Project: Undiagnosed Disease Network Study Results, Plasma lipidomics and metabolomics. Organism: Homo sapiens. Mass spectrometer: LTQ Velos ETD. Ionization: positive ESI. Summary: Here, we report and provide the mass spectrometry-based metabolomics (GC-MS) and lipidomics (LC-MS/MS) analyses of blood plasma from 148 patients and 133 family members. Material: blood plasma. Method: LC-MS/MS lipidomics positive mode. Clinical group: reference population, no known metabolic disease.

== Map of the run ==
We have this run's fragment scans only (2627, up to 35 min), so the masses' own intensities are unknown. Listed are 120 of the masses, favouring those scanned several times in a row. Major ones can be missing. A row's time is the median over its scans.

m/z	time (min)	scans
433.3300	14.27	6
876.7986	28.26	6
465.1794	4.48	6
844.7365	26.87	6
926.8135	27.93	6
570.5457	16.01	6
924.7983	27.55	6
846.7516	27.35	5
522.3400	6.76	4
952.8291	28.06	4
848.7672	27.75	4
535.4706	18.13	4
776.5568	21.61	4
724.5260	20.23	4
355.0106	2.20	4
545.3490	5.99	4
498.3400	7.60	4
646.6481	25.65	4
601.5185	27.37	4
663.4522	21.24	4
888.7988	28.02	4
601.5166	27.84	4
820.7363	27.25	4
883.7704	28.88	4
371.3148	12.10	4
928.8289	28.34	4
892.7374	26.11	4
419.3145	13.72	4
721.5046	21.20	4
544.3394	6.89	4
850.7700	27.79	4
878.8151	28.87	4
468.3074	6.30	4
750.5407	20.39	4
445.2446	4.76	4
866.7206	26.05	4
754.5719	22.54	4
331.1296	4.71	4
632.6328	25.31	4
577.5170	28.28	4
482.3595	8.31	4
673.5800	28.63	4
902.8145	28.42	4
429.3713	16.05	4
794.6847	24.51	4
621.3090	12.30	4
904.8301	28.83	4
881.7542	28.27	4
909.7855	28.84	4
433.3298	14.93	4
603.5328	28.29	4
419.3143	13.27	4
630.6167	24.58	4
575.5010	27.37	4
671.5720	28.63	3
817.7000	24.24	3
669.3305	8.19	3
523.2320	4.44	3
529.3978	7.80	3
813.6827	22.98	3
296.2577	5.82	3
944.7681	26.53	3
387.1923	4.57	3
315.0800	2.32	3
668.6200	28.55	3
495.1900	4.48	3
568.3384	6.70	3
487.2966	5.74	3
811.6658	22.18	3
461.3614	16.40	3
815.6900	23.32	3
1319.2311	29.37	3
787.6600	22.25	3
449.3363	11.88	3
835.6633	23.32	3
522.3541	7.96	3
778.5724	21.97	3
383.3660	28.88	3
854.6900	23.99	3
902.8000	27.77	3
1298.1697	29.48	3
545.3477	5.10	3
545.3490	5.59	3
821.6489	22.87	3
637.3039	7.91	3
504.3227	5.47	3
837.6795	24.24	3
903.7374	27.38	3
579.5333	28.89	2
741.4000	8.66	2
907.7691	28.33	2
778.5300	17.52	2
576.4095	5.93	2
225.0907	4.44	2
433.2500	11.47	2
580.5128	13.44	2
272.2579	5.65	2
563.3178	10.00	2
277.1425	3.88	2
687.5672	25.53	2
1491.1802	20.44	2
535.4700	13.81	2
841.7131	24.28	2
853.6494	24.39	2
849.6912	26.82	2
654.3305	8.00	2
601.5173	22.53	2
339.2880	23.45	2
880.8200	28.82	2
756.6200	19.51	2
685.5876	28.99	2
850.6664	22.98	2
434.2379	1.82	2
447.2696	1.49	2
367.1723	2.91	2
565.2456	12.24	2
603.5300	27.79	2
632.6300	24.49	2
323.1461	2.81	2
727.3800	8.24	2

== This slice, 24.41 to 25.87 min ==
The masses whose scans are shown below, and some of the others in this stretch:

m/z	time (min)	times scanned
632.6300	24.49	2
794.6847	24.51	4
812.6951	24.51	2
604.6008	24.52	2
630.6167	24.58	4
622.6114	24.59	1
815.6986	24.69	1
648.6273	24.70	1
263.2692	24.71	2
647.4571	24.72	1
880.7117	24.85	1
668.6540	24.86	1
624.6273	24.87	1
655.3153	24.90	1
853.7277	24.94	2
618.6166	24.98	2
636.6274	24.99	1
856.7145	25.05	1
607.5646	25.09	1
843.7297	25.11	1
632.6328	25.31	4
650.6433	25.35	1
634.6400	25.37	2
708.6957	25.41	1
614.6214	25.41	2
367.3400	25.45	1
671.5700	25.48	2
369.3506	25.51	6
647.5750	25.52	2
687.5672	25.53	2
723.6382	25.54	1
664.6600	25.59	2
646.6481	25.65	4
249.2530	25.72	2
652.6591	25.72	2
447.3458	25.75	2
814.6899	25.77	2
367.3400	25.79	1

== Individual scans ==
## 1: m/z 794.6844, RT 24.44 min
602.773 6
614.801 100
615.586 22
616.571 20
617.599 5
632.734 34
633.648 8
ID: The ion is C48H92NO7+. This scan alone may not settle the call. Much of the strong signal is not assigned to this ion.

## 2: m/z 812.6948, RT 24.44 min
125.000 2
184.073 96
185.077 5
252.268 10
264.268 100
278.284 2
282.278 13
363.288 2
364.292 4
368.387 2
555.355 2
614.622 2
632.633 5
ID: HexCer 18:1;O2/24:0, C48H93NO8, [M+H]+; hexosylceramide by its class-specific fragments.
Fragment ions:
252.268 C17H34N+
264.268 C18H34N+
282.278 C18H36NO+
632.633 C42H82NO2+ (loss of C6H12O6)

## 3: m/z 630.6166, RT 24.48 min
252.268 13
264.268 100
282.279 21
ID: Tentatively the lipid Cer 42:2;O2 (C42H81NO3, [M+H-H2O]+).
Fragment ions:
252.268 C17H34N+
264.268 C18H34N+
282.279 C18H36NO+

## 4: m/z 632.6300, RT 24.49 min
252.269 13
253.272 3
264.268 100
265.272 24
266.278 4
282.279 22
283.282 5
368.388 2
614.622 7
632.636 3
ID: Level 3: Cer 18:1;O2/24:0 | C42H83NO3 | [M+H-H2O]+.
Fragment ions:
252.269 C17H34N+
264.268 C18H34N+
282.279 C18H36NO+
614.622 C42H80NO+ (loss of H2O)
632.636 C42H82NO2+ precursor

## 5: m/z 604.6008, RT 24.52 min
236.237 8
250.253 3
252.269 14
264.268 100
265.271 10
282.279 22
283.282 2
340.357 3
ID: Lipid: Cer 18:1;O2/22:0 (C40H79NO3, [M+H-H2O]+).
Fragment ions:
236.237 C16H30N+
252.269 C17H34N+
264.268 C18H34N+
282.279 C18H36NO+

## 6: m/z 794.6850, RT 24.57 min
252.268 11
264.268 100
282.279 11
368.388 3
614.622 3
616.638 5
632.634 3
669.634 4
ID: Likely formula C48H93NO8 ([M+H-H2O]+, ion C48H92NO7+).
Fragment ions:
252.268 C17H34N+
264.268 C18H34N+
282.279 C18H36NO+
616.638 C42H82NO+ (loss of C6H10O6)

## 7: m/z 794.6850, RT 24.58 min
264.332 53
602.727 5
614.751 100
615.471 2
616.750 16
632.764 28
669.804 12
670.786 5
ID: The ion is C48H92NO7+. This scan alone may not settle the call. Much of the strong signal is not assigned to this ion.

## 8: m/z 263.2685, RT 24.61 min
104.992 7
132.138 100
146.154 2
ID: Ion formula probably C14H35N2O2+.
Fragment ions:
132.138 C7H18NO+ (loss of C7H17NO)

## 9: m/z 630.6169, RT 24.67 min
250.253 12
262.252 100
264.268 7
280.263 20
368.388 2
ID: The ion is C42H80NO2+.
Fragment ions:
250.253 C17H32N+
262.252 C18H32N+
264.268 C18H34N+
280.263 C18H34NO+

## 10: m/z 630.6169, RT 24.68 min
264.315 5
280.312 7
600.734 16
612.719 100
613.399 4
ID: The ion is C42H80NO2+. This scan alone may not settle the call. Much of the strong signal is not assigned to this ion.

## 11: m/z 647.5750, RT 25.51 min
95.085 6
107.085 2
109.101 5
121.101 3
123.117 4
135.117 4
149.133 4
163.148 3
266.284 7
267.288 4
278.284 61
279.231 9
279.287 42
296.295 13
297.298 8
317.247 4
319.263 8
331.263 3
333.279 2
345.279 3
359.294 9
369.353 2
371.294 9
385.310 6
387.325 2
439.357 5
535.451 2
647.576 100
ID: Fragments with one fitting formula: 149.133 C11H17+, 135.117 C10H15+, 123.117 C9H15+, 109.101 C8H13+, 95.085 C7H11+. Formula: undetermined. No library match.

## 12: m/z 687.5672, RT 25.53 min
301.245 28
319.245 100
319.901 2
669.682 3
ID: Ion formula probably C45H76NaO3+. This scan alone may not settle the call.

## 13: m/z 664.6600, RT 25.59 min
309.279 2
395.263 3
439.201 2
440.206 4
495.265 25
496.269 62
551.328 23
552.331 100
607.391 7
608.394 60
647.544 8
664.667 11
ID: Ion formula probably C43H86NO3+. Much of the strong signal is not assigned to this ion.

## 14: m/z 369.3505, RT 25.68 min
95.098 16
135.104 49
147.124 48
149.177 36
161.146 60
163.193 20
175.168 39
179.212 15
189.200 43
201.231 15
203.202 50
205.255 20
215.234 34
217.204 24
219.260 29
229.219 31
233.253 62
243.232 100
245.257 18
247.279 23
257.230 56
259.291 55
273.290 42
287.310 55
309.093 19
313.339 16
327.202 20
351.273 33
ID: Ion formula probably C27H45+. This scan alone may not settle the call. Much of the strong signal is not assigned to this ion.

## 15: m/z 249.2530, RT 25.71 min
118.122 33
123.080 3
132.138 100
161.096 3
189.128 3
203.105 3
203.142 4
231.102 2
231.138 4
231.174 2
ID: Fragments with one fitting formula: 132.138 C7H18NO+, 118.122 C6H16NO+. Formula: undetermined. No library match.

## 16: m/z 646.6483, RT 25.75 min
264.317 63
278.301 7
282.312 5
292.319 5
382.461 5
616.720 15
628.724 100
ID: Reads as inorganic or metal-containing ion.

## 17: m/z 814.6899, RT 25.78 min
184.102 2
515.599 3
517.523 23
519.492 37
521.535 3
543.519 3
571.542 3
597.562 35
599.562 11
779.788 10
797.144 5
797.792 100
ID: The ion is C51H92NO6+. This scan alone may not settle the call.

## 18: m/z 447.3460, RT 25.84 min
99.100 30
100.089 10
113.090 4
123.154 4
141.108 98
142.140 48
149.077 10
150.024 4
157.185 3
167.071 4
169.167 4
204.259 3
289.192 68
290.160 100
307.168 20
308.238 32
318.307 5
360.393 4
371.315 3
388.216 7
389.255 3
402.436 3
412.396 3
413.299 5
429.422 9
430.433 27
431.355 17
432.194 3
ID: Ion formula probably C28H47O4+. This scan alone may not settle the call. Much of the strong signal is not assigned to this ion.

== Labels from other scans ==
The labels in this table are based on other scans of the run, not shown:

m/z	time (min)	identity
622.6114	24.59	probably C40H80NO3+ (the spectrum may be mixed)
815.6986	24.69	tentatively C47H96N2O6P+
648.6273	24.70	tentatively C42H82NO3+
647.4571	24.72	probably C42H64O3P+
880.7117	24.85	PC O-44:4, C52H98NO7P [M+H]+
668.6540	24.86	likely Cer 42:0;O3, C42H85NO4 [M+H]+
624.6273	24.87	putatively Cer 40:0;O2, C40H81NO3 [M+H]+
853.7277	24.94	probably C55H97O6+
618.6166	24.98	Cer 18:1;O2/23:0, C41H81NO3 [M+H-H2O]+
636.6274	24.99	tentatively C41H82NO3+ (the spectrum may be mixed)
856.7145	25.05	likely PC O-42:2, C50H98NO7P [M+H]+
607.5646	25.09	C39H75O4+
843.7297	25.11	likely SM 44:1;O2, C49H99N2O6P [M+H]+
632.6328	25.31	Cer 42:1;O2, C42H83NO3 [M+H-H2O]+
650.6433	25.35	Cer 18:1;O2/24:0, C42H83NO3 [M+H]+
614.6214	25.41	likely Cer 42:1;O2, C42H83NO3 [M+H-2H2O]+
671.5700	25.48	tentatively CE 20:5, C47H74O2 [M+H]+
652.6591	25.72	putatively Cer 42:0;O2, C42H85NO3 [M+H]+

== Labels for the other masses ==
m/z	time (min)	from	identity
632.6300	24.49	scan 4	Cer 18:1;O2/24:0, C42H83NO3 [M+H-H2O]+
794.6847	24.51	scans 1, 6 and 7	probably C48H93NO8 [M+H-H2O]+
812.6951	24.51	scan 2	HexCer 18:1;O2/24:0, C48H93NO8 [M+H]+
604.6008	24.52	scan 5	Cer 18:1;O2/22:0, C40H79NO3 [M+H-H2O]+
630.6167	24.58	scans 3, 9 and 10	tentatively Cer 42:2;O2, C42H81NO3 [M+H-H2O]+
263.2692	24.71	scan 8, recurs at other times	tentatively C14H35N2O2+ (perhaps background, or a peak's tail)
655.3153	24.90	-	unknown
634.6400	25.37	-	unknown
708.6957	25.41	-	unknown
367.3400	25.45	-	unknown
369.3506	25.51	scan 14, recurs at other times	tentatively C27H45+ (the spectrum may be mixed) (perhaps background, or a peak's tail)
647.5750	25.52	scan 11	unknown
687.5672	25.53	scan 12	tentatively C45H76NaO3+
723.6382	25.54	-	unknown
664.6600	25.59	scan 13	tentatively C43H86NO3+ (the spectrum may be mixed)
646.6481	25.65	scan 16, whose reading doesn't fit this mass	unknown
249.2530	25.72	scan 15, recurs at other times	unknown (perhaps background, or a peak's tail)
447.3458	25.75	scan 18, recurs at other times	tentatively C28H47O4+ (the spectrum may be mixed) (perhaps background, or a peak's tail)
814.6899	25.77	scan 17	probably C51H92NO6+
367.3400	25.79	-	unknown